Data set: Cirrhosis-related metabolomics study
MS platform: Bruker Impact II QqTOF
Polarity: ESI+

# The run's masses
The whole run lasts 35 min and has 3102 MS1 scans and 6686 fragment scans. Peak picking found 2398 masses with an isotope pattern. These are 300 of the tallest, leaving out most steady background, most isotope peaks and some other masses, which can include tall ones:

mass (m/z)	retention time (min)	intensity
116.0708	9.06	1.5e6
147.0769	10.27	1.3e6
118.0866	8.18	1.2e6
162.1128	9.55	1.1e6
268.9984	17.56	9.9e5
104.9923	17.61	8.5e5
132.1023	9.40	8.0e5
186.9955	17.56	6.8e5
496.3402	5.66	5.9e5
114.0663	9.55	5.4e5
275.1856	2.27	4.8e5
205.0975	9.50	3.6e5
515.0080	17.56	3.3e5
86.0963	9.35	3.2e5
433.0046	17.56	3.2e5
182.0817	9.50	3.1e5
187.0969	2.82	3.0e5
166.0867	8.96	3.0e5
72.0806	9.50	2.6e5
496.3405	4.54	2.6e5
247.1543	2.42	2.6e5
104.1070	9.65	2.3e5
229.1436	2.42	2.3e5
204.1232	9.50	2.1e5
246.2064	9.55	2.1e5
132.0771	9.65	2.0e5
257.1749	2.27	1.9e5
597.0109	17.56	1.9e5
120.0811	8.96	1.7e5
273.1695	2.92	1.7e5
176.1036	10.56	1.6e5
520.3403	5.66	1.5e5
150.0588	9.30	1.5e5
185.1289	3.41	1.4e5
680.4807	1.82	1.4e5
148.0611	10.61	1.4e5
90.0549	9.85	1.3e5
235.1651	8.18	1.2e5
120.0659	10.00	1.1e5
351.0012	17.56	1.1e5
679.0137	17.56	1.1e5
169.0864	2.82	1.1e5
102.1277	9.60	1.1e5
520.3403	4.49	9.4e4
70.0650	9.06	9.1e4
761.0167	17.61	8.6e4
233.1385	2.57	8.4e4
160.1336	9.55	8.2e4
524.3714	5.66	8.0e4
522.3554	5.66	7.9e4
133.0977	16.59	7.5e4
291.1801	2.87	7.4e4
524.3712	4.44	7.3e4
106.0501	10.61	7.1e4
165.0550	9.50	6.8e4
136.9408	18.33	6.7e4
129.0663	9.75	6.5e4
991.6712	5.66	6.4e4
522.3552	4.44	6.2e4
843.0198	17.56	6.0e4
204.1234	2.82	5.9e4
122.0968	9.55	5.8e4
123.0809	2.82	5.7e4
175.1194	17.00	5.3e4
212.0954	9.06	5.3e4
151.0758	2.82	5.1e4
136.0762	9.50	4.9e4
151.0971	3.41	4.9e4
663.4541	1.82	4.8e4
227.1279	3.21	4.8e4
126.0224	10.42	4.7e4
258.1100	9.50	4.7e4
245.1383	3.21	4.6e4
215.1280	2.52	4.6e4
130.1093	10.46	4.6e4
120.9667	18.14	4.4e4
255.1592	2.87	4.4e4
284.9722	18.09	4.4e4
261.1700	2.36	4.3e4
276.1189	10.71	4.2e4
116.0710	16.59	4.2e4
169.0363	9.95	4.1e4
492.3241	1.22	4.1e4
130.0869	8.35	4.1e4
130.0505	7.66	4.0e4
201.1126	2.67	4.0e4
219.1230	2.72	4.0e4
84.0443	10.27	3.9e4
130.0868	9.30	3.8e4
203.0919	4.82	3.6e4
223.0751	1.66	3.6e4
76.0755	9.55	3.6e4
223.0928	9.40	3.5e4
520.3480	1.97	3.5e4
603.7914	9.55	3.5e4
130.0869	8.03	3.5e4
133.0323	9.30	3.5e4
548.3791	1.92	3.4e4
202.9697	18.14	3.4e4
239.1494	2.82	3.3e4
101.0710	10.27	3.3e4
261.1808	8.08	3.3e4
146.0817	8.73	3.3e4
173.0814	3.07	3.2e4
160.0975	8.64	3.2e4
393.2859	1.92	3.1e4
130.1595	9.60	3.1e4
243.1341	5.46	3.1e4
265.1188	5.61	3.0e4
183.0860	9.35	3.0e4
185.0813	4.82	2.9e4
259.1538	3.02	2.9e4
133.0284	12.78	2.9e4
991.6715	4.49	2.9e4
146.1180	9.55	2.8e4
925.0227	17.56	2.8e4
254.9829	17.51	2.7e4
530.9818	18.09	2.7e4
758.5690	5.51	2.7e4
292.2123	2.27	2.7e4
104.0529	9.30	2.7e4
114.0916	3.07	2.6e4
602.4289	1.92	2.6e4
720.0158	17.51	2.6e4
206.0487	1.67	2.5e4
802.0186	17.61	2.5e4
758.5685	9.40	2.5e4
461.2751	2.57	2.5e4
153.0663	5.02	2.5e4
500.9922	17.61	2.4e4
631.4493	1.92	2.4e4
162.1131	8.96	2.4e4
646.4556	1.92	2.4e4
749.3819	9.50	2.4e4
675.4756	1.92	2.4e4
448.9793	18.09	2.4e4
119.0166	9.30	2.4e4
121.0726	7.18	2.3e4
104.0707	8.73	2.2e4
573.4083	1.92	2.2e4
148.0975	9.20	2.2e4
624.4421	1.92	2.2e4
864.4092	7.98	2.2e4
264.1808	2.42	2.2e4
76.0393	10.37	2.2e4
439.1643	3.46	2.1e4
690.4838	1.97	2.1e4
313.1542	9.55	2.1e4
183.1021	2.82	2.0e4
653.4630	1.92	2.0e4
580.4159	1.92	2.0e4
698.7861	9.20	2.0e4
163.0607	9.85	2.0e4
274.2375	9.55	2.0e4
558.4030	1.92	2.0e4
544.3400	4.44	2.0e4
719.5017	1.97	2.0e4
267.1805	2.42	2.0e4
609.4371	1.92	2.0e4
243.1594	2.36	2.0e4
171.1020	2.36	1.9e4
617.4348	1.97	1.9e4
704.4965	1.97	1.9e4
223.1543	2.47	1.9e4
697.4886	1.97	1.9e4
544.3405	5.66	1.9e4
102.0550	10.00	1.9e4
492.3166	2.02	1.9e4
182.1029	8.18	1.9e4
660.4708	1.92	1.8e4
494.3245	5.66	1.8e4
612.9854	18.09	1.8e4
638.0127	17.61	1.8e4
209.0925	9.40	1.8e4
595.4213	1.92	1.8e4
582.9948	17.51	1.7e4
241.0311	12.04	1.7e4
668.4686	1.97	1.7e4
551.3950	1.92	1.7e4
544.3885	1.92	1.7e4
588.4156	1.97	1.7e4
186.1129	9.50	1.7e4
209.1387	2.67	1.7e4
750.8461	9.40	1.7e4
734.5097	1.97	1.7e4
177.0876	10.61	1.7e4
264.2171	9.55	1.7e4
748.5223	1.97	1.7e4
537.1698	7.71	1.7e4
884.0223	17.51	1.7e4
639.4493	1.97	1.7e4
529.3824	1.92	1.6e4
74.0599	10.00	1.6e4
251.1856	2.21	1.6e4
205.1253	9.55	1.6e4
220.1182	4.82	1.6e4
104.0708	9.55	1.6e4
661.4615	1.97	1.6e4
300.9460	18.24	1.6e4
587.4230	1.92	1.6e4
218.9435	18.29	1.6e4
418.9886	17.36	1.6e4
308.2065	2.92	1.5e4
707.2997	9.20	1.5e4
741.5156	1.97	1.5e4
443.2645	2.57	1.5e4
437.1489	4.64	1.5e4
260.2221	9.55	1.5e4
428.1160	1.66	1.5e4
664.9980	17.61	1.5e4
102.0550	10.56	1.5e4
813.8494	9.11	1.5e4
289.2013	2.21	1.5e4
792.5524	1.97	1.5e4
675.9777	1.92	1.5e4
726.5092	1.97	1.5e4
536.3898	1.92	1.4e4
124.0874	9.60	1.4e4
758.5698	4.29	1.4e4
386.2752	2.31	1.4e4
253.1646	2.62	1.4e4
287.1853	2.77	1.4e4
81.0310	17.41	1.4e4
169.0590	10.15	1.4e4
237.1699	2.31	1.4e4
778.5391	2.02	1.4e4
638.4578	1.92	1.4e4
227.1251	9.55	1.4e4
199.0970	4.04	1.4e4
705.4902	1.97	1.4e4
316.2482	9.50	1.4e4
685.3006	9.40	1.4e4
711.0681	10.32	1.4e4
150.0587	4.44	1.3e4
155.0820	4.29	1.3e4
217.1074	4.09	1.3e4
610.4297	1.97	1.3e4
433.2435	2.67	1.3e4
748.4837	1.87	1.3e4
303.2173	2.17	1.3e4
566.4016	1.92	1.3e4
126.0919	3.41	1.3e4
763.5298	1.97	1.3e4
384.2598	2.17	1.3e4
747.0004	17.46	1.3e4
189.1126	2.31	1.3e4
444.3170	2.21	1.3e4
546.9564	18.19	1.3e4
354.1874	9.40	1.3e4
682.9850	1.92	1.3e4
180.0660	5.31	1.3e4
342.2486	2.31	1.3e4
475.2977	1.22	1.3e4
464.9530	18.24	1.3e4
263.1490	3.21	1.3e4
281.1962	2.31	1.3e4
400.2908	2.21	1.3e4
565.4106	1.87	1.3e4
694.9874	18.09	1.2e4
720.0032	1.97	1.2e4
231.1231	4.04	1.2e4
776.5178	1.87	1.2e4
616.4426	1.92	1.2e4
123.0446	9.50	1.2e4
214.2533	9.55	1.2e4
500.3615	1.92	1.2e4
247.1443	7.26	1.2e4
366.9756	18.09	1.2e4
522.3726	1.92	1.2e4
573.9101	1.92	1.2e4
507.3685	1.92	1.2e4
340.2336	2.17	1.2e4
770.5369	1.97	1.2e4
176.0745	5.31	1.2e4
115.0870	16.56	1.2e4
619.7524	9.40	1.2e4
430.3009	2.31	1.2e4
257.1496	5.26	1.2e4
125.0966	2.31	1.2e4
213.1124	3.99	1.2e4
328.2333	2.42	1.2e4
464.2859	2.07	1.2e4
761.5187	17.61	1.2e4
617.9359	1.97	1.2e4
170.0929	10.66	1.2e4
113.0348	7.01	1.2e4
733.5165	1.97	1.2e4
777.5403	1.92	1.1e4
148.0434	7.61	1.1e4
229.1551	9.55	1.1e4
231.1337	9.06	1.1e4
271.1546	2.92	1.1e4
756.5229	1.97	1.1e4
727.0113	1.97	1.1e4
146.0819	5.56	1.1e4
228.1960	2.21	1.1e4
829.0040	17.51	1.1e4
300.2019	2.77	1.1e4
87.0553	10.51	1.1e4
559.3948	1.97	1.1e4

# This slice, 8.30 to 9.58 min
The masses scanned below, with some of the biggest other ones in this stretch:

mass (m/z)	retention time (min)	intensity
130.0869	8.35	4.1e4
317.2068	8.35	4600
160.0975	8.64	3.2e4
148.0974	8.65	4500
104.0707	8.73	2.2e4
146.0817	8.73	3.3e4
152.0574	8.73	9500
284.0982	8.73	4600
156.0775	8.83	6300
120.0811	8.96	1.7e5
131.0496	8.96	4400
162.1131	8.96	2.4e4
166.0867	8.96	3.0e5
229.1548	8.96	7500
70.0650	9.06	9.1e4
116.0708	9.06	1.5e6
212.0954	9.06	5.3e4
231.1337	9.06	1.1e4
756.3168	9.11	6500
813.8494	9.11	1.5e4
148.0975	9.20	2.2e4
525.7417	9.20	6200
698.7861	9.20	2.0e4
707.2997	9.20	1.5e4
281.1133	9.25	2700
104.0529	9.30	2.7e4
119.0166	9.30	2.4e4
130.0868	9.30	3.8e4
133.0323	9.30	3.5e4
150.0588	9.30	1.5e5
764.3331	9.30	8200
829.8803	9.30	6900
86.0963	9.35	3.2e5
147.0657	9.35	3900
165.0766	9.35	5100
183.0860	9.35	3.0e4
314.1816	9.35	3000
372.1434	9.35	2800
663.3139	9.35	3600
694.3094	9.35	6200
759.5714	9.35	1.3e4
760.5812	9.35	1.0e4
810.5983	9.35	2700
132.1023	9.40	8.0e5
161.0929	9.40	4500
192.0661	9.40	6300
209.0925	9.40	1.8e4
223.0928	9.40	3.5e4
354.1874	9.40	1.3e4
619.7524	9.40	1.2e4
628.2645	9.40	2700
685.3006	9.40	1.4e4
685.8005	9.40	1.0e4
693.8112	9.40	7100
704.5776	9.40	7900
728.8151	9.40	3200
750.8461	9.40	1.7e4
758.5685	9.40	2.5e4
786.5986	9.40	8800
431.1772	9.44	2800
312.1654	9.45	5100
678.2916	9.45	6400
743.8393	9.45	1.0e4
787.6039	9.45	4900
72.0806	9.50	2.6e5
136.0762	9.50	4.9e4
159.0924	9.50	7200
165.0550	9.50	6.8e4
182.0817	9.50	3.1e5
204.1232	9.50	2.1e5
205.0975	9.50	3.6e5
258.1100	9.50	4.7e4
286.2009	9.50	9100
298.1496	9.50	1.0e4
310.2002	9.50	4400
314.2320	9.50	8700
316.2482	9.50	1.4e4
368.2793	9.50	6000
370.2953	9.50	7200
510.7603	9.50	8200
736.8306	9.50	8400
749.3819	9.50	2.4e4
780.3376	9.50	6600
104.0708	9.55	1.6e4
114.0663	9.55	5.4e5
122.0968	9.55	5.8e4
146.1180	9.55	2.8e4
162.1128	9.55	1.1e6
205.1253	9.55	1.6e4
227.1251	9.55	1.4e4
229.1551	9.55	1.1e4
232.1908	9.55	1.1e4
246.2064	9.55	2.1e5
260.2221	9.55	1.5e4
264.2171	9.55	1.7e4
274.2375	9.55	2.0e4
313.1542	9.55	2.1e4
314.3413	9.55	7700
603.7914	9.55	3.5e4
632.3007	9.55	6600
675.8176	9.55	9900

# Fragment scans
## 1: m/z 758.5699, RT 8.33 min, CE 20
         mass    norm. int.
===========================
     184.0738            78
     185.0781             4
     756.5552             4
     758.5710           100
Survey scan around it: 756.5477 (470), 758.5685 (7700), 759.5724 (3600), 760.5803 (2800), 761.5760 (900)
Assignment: C42H81NO8P+; most likely C42H80NO8P as [M+H]+. No structure assigned.
Peak assignments: 758.5710: precursor | 184.0738: C5H15NO4P+

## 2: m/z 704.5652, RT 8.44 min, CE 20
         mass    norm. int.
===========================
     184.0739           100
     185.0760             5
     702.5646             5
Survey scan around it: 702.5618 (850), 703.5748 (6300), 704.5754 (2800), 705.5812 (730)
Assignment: C39H79NO7P+; most likely C39H78NO7P as [M+H]+. No structure assigned. This scan alone may not settle the call.
Peak assignments: 184.0739: C5H15NO4P+

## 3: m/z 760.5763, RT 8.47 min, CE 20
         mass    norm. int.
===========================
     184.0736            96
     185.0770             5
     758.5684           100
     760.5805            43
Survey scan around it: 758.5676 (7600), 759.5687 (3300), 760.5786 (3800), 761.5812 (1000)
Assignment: Likely the lipid PC 34:2 (C42H80NO8P, [M+H]+). The selected precursor is its M+2 isotope peak.

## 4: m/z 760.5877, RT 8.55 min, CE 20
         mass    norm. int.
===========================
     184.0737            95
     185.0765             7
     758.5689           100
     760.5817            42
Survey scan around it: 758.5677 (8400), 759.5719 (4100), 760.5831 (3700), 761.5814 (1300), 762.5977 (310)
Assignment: The ion is C42H83NO8P+.

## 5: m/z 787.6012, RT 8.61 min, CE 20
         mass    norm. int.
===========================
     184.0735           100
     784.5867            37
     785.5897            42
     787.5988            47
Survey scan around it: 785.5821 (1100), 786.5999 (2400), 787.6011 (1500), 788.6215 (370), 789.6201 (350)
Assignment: Best ion formula, uncertain: C44H85NO8P+. The selected precursor is its M+1 isotope peak.

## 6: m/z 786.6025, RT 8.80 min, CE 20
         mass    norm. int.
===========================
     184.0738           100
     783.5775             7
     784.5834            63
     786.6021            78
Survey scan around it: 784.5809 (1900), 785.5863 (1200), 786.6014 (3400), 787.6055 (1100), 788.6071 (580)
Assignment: Best ion formula, uncertain: C44H85NO8P+.
Peak assignments: 786.6021: precursor | 184.0738: C5H15NO4P+

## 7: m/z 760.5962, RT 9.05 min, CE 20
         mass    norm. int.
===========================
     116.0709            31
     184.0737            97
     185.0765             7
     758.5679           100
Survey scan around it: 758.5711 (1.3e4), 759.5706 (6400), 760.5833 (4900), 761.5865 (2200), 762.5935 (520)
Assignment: The ion is C42H83NO8P+. Likely class: Glycerophospholipids.
Peak assignments: 184.0737: C5H15NO4P+ | 116.0709: C5H10NO2+

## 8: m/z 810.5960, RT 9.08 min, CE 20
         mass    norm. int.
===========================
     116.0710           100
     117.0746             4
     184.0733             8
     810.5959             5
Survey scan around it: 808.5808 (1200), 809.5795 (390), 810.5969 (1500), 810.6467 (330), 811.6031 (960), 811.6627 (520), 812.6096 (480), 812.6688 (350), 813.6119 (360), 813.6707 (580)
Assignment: Likely the lipid PC 38:4 (C46H84NO8P, [M+H]+). This scan alone may not settle the call.
Peak assignments: 810.5959: precursor | 184.0733: C5H15NO4P+ | 116.0710: C5H10NO2+

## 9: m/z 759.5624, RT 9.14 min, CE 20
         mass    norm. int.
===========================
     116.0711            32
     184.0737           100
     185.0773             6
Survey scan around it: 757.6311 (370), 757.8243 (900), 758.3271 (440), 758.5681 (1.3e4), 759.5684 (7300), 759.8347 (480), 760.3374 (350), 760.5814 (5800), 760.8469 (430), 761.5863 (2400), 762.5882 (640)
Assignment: Best ion formula, uncertain: C41H80N2O8P+.
Peak assignments: 184.0737: C5H15NO4P+ | 116.0711: C5H10NO2+

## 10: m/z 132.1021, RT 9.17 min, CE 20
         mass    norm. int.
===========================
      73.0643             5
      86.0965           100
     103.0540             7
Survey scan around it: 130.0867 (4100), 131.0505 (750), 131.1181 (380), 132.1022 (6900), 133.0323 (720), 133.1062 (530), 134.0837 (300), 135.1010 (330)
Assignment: C6H14NO2+; most likely C6H13NO2 as [M+H]+. No structure assigned.
Peak assignments: 86.0965: C5H12N+ loss of CH2O2 | 73.0643: C4H9O+ loss of C2H5NO
Chance of each structure for C6H13NO2 [M+H]+: 0.27 Isoleucine, CCC(C)C(N)C(=O)O | 0.08 Leucine, CC(C)CC(N)C(=O)O | 0.03 Norleucine, CCCCC(N)C(=O)O | 0.62 not listed

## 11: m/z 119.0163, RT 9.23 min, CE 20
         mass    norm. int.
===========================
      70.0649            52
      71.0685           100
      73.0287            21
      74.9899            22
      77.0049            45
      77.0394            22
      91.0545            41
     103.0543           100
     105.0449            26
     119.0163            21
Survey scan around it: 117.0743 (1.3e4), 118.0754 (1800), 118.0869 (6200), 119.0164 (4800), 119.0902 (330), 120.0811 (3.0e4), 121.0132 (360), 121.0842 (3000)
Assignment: Neutral losses: C2H2O to 77.0049. Small ions: 73.0287 C3H5O2+. No confident formula. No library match.

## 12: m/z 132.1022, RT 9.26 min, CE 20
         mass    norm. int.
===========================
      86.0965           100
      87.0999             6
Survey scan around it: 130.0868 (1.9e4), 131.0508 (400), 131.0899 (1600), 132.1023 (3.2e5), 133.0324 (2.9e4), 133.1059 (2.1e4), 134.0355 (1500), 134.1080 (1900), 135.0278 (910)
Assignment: [M+H]+ of C6H13NO2; a weak lead is Leucine, CC(C)CC(N)C(=O)O or something close to it. Likely class: Carboxylic acids and derivatives.
Peak assignments: 86.0965: C5H12N+ loss of CH2O2

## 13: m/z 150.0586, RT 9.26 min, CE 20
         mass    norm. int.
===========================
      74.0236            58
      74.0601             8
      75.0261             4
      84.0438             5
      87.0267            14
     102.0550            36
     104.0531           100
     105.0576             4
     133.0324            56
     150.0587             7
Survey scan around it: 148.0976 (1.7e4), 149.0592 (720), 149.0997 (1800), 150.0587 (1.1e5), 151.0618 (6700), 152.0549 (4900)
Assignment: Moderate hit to Methionine, CSCCC(N)C(=O)O; C5H11NO2S as [M+H]+. The formula is firmer than the structure.
Peak assignments: 150.0587: precursor | 133.0324: C5H9O2S+ loss of NH3 | 104.0531: C4H10NS+ loss of CH2O2 | 102.0550: C4H8NO2+ loss of CH4S | 87.0267: C4H7S+ loss of CH5NO2 | 84.0438: C4H6NO+ | 74.0601: C3H8NO+ loss of C2H4OS | 74.0236: C2H4NO2+ loss of C3H8S

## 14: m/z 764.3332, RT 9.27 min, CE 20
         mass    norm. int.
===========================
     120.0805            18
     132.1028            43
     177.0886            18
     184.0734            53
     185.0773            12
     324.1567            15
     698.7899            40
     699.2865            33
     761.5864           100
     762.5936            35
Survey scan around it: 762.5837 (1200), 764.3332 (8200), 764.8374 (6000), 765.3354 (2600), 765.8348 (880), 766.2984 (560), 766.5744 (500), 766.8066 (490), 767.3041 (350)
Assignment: Likely multiply charged ion. This ion alone may not settle the call.

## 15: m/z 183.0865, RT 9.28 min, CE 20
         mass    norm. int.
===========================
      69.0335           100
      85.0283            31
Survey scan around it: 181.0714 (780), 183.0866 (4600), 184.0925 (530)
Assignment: Mannitol, OCC(O)C(O)C(O)C(O)CO or a close isomer (C6H14O6, [M+H]+).
Peak assignments: 85.0283: C4H5O2+ | 69.0335: C4H5O+
Chance of each structure for C6H14O6 [M+H]+: 0.29 Mannitol, OCC(O)C(O)C(O)C(O)CO | 0.09 1-methoxypentane-1,2,3,4,5-pentol, COC(O)C(O)C(O)C(O)CO | 0.62 not listed

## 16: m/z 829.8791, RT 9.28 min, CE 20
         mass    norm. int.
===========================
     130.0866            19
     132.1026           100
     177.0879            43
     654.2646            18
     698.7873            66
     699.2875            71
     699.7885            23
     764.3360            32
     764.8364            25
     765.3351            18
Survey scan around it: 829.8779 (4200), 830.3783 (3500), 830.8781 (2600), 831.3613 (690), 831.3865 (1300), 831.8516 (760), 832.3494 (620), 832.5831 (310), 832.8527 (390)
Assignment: No confident formula. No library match.

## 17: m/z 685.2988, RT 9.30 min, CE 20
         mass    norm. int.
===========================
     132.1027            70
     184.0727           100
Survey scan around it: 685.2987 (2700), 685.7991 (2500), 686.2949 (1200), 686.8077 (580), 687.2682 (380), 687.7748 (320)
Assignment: Likely multiply charged ion. This ion alone may not settle the call.

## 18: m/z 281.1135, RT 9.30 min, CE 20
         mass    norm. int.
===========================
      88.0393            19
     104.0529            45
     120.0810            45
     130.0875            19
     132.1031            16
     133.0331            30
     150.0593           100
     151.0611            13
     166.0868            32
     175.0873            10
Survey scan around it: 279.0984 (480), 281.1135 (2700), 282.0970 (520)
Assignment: Best ion formula, uncertain: C13H17N2O5+. This spectrum alone may not be enough to confirm it. Much of the strong signal is not assigned to this ion.

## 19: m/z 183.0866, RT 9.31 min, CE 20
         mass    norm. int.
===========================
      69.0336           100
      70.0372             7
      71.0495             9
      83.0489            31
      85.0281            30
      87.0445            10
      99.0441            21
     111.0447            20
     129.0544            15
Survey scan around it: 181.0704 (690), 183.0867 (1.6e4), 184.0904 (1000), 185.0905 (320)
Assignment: Tentative: Mannitol (C6H14O6, [M+H]+), OCC(O)C(O)C(O)C(O)CO, or a close isomer.
Peak assignments: 129.0544: C6H9O3+ loss of 3 H2O | 111.0447: C6H7O2+ | 99.0441: C5H7O2+ | 87.0445: C4H7O2+ | 85.0281: C4H5O2+ | 83.0489: C5H7O+ | 71.0495: C4H7O+ | 69.0336: C4H5O+

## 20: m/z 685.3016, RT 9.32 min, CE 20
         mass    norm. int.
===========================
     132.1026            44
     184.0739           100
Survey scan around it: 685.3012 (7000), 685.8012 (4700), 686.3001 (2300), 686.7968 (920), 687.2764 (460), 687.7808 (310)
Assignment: Likely multiply charged ion. This ion alone may not settle the call.

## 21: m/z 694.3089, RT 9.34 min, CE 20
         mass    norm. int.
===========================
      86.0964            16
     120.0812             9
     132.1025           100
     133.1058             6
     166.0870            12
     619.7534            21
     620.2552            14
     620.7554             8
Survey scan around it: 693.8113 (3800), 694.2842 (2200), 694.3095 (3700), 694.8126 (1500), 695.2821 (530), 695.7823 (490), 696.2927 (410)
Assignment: Small ions: 86.0964 C5H12N+. Commonly read as 86.0964 (leucine or isoleucine immonium), though other structures fit. Formula candidates: C34H48NO14+, score 0.24. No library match. The spectrum may be mixed.

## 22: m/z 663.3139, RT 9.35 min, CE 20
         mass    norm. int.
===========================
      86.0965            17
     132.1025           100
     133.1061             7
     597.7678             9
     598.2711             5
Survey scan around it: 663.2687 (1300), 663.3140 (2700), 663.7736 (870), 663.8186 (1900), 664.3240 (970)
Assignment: Likely multiply charged ion. This ion alone may not settle the call. The spectrum may be mixed.

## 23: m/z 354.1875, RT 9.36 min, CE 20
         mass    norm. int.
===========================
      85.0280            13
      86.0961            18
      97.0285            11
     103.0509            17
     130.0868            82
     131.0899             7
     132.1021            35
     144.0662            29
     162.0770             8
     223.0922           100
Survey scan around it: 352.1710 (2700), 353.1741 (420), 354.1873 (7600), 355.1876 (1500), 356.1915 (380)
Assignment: Small ions: 86.0961 C5H12N+. Commonly read as 86.0961 (leucine or isoleucine immonium), though other structures fit. Formula candidates: C13H28N3O8+, score 0.30. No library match.

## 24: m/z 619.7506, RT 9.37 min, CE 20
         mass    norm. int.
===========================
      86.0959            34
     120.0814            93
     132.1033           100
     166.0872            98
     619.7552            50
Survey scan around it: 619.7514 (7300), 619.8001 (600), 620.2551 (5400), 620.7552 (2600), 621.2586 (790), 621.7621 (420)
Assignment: Likely multiply charged ion. This ion alone may not settle the call.

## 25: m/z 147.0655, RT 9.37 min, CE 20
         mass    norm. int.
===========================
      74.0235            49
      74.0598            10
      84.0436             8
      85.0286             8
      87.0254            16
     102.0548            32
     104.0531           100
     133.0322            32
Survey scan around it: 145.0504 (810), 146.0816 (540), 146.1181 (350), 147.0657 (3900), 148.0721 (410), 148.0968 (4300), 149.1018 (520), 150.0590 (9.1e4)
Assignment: C6H11O4+; most likely C6H10O4 as [M+H]+. No structure assigned. Much of the strong signal is not assigned to this ion.

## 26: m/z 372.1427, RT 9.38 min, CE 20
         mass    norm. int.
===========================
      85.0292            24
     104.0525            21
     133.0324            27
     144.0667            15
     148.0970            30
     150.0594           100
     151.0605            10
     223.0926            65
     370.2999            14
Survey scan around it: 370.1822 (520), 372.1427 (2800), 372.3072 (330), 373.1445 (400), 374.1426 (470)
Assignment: Best ion formula, uncertain: C15H27KNO7+. This ion alone may not settle the call.

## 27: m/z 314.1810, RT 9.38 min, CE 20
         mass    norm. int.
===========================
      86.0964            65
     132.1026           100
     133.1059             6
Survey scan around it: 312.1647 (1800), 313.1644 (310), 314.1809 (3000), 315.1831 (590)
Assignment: Small ions: 86.0964 C5H12N+. Commonly read as 86.0964 (leucine or isoleucine immonium), though other structures fit. Formula candidates: C12H28NO8+, score 0.46; C16H28NO3S+, score 0.17. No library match.

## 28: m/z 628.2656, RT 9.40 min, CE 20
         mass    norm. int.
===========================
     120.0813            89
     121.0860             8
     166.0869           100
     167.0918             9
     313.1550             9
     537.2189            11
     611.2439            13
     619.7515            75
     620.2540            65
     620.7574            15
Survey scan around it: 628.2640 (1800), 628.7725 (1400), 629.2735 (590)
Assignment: Likely multiply charged ion. This ion alone may not settle the call.

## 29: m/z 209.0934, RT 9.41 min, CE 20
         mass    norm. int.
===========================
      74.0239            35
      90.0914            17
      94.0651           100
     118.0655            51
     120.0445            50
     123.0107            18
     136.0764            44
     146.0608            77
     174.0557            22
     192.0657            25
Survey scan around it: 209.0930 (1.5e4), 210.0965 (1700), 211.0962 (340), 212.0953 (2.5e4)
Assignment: [M+H]+, C10H12N2O3, Nc1ccccc1C(=O)CC(N)C(=O)O, Kynurenine [level 2].
Peak assignments: 192.0657: C10H10NO3+ loss of NH3 | 174.0557: C10H8NO2+ loss of H2O + NH3 | 146.0608: C9H8NO+ loss of CH5NO2 | 136.0764: C8H10NO+ (*CC(=O)c1ccccc1N) | 120.0445: C7H6NO+ (*C(=O)c1ccccc1N) | 118.0655: C8H8N+ loss of C2H5NO3 | 94.0651: C6H8N+ (*c1ccccc1N) | 74.0239: C2H4NO2+

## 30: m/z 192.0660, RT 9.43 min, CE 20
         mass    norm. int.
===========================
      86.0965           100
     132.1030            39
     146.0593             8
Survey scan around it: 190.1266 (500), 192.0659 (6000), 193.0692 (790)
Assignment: Elutes with scan 29, and together they fit one molecule, C10H12N2O3, as [M+H]+ there and [M+H-NH3]+ here. That would make the ion C10H10NO3+.

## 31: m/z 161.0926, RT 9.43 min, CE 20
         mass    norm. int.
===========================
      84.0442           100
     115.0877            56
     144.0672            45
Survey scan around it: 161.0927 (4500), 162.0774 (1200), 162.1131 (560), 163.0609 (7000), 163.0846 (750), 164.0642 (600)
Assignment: C6H13N2O3+; most likely C6H12N2O3 as [M+H]+. No structure assigned.
Peak assignments: 144.0672: C6H10NO3+ loss of NH3 | 115.0877: C5H11N2O+ loss of CH2O2 | 84.0442: C4H6NO+ loss of C2H7NO2
Chance of each structure for C6H12N2O3 [M+H]+: 0.40 N5-methylglutamine, CNC(=O)CCC(N)C(=O)O | 0.60 not listed

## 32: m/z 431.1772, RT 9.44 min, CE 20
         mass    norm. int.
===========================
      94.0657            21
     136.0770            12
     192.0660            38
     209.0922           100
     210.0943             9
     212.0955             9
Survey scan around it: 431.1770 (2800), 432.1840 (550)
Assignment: Small ions: 94.0657 C6H8N+. Formula candidates: C17H27N4O9+, score 0.19. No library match.

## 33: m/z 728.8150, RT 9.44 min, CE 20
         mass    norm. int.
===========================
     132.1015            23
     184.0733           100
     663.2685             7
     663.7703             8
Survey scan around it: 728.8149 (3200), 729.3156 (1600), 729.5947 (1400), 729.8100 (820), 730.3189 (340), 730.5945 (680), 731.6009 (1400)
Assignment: Likely multiply charged ion. This ion alone may not settle the call.

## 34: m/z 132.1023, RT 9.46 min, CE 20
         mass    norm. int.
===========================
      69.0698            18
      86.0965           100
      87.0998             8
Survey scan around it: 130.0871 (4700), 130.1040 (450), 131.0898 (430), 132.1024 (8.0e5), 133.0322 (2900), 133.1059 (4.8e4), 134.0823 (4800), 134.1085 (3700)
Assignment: Likely Isoleucine, CCC(C)C(N)C(=O)O or a close isomer (C6H13NO2, [M+H]+).
Peak assignments: 86.0965: C5H12N+ loss of CH2O2 | 69.0698: C5H9+ loss of CH5NO2

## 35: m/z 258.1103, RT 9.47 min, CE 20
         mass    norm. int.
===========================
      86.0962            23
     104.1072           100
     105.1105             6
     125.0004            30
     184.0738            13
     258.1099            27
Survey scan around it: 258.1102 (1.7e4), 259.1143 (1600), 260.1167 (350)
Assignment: Level 2: Glycero-3-phosphocholine | C8H20NO6P | [M+H]+ | C[N+](C)(C)CCOP(=O)([O-])OCC(O)CO.
Peak assignments: 258.1099: precursor | 184.0738: C5H15NO4P+ loss of C3H6O2 | 125.0004: C2H6O4P+ | 104.1072: C5H14NO+ | 86.0962: C5H12N+

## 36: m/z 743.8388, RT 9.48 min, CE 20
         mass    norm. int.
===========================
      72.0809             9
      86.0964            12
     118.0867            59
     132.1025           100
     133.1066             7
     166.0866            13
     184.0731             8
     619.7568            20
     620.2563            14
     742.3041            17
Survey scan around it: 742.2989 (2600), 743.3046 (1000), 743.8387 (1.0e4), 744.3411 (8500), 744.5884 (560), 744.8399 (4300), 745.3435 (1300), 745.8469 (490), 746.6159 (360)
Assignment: Small ions: 118.0867 C5H12NO2+, 86.0964 C5H12N+, 72.0809 C4H10N+. No confident formula. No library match.

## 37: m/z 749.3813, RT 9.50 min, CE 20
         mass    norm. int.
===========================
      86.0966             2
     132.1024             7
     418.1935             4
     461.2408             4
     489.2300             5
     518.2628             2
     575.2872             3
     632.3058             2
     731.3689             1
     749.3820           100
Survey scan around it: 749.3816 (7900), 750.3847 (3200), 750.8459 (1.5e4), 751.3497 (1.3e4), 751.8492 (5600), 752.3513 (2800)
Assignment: Neutral losses: H2O to 731.3689. Small ions: 86.0966 C5H12N+. No confident formula. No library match.

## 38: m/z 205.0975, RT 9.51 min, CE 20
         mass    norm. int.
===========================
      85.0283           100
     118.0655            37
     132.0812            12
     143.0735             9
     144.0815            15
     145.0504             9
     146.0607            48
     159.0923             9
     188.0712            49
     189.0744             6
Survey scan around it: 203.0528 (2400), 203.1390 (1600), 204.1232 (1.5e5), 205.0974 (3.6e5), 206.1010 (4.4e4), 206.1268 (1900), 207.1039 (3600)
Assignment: [M+H]+ of C11H12N2O2, probably Tryptophan, NC(Cc1c[nH]c2ccccc12)C(=O)O.
Peak assignments: 188.0712: C11H10NO2+ loss of NH3 | 159.0923: C10H11N2+ tryptophan immonium | 146.0607: C9H8NO+ loss of C2H5NO | 144.0815: C10H10N+ loss of CH3NO2 | 132.0812: C9H10N+ (*Cc1c[nH]c2ccccc12) | 118.0655: C8H8N+ (*c1c[nH]c2ccccc12) | 85.0283: C4H5O2+
Chance of each structure for C11H12N2O2 [M+H]+: 0.82 Tryptophan, NC(Cc1c[nH]c2ccccc12)C(=O)O | 0.18 not listed

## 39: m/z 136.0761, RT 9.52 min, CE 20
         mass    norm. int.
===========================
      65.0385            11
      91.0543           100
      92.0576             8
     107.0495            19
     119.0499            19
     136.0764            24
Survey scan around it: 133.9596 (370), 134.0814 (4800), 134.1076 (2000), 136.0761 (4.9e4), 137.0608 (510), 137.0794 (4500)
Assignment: The ion is C8H10NO+. Possibly formed in the source.
Peak assignments: 136.0764: precursor | 119.0499: C8H7O+ loss of NH3 | 107.0495: C7H7O+ loss of CH3N | 91.0543: C7H7+ loss of CH3NO | 65.0385: C5H5+ loss of C3H5NO

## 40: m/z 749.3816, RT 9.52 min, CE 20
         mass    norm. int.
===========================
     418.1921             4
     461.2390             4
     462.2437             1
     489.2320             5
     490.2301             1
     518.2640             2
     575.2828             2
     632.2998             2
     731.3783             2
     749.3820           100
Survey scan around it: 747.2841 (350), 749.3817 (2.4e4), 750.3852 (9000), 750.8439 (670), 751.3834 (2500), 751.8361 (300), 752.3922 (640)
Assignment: No confident formula. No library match.

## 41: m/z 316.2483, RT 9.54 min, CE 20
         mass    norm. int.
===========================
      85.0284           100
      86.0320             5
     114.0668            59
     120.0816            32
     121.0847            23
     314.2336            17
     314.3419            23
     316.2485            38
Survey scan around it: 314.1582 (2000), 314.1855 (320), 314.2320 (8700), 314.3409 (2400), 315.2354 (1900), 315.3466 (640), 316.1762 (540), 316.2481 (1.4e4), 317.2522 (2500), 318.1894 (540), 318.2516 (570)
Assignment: The ion is C17H34NO4+. Likely class: Fatty Acyls.
Peak assignments: 316.2485: precursor | 121.0847: C5H13O3+ | 120.0816: C8H10N+ | 85.0284: C4H5O2+

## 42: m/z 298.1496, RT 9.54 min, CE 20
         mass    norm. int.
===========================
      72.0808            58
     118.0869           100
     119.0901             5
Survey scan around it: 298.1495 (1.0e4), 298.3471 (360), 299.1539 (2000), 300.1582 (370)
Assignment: Neutral losses: C6H12O6 to 118.0869. Formula candidates: C11H24NO8+, score 0.65; C15H24NO3S+, score 0.18. Top candidate: [M+H]+ of C11H23NO8. If C11H24NO8+: fragments: 118.0869 C5H12NO2+, 72.0808 C4H10N+. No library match.

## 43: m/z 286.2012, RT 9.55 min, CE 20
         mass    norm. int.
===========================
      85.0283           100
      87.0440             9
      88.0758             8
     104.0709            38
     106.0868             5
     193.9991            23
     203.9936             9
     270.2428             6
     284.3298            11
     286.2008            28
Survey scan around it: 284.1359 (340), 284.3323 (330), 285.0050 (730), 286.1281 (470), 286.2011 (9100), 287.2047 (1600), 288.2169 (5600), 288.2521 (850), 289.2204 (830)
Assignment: [M+H]+ of CAR 8:1, C15H27NO4 (rule-based lipid annotation).
Peak assignments: 286.2008: precursor | 106.0868: C4H12NO2+ | 104.0709: C4H10NO2+ | 88.0758: C4H10NO+ | 87.0440: C4H7O2+ | 85.0283: C4H5O2+

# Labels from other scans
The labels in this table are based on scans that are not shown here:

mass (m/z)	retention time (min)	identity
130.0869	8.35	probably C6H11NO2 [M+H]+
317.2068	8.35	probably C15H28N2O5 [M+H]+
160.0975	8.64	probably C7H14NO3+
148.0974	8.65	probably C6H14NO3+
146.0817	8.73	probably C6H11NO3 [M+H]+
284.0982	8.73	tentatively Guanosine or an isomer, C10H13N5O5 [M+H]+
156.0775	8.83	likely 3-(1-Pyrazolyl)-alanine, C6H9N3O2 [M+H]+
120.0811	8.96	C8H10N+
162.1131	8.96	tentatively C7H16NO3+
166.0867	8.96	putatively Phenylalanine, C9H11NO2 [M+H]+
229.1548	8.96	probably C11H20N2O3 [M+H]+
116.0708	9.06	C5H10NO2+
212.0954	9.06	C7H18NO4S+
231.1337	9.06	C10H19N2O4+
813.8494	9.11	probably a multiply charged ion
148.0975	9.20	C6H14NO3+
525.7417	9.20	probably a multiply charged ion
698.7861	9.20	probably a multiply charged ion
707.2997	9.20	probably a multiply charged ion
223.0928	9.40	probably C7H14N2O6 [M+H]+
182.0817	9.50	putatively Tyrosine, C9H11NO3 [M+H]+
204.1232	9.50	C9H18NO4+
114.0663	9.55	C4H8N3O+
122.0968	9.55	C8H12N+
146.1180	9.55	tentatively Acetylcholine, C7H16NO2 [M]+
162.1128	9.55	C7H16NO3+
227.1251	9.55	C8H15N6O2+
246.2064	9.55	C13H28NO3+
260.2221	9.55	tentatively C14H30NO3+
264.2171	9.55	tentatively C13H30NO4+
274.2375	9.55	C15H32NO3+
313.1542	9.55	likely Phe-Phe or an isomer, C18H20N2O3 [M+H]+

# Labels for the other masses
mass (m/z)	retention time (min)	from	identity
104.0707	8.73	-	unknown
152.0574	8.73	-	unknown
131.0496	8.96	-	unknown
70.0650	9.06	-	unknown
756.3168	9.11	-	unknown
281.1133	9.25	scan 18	tentatively C13H17N2O5+ (the spectrum may be mixed)
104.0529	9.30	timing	probably an in-source fragment of the molecule that gives 150.0588 (tentatively Methionine or an isomer)
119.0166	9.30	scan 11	unknown
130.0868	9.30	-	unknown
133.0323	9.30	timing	probably [M+H-NH3]+ of the molecule that gives 150.0588 (tentatively Methionine or an isomer)
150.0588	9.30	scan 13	tentatively Methionine or an isomer, C5H11NO2S [M+H]+
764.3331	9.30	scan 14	probably a multiply charged ion
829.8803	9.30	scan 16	unknown
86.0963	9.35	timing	probably an in-source fragment of the molecule that gives 132.1023 (likely Isoleucine or an isomer)
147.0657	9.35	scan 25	probably C6H10O4 [M+H]+ (the spectrum may be mixed)
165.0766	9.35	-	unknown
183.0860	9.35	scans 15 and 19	Mannitol or an isomer, C6H14O6 [M+H]+
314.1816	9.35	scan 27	unknown
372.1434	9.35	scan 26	tentatively C15H27KNO7+
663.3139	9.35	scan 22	probably a multiply charged ion
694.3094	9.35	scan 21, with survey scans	probably an isotope peak of 693.8112
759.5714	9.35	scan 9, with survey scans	probably an isotope peak of 758.5685, and not the ion that its scan alone suggests
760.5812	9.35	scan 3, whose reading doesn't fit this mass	unknown
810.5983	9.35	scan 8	likely PC 38:4, C46H84NO8P [M+H]+
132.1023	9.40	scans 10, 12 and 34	likely Isoleucine or an isomer, C6H13NO2 [M+H]+
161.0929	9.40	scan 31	probably C6H12N2O3 [M+H]+
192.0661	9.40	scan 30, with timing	probably [M+H-NH3]+ of the molecule that gives 209.0925 (putatively Kynurenine)
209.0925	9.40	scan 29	putatively Kynurenine, C10H12N2O3 [M+H]+
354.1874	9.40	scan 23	unknown
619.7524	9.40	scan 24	probably a multiply charged ion
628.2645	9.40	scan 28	probably a multiply charged ion
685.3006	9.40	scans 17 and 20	probably a multiply charged ion
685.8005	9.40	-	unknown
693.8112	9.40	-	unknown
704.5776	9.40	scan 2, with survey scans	probably an isotope peak of 703.5733, and not the ion that its scan alone suggests
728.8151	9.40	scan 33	probably a multiply charged ion
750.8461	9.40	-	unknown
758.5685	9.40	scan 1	probably C42H80NO8P [M+H]+
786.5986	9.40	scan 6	tentatively C44H85NO8P+
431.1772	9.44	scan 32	unknown
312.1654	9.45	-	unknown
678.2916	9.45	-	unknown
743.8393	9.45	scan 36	unknown
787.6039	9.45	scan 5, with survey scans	probably an isotope peak of 786.5986
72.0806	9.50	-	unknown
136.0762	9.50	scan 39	C8H10NO+
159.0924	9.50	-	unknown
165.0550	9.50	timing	probably [M+H-NH3]+ of the molecule that gives 182.0817 (putatively Tyrosine)
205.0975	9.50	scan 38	likely Tryptophan, C11H12N2O2 [M+H]+
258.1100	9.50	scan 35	putatively Glycero-3-phosphocholine, C8H20NO6P [M+H]+
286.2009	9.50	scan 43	CAR 8:1, C15H27NO4 [M+H]+
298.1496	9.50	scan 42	unknown
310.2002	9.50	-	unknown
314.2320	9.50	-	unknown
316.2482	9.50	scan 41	C17H34NO4+
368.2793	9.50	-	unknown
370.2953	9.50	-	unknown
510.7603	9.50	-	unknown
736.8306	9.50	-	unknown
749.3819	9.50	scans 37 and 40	unknown
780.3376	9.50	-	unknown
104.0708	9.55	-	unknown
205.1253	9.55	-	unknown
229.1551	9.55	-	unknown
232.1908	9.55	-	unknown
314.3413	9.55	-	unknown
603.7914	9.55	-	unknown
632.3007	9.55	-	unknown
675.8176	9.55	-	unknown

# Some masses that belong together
- At 9.30 min, 3 masses probably come from one molecule, tentatively Methionine or an isomer (C5H11NO2S): 150.0588 [M+H]+, 133.0323 [M+H-NH3]+ and 104.0529 fragment.
- At 9.40 min, 2 masses probably come from one molecule, likely Isoleucine or an isomer (C6H13NO2): 132.1023 [M+H]+ and 86.0963 fragment.
- At 9.40 min, 2 masses probably come from one molecule, putatively Kynurenine (C10H12N2O3): 209.0925 [M+H]+ and 192.0661 [M+H-NH3]+.
- At 9.50 min, 2 masses probably come from one molecule, putatively Tyrosine (C9H11NO3): 182.0817 [M+H]+ and 165.0550 [M+H-NH3]+.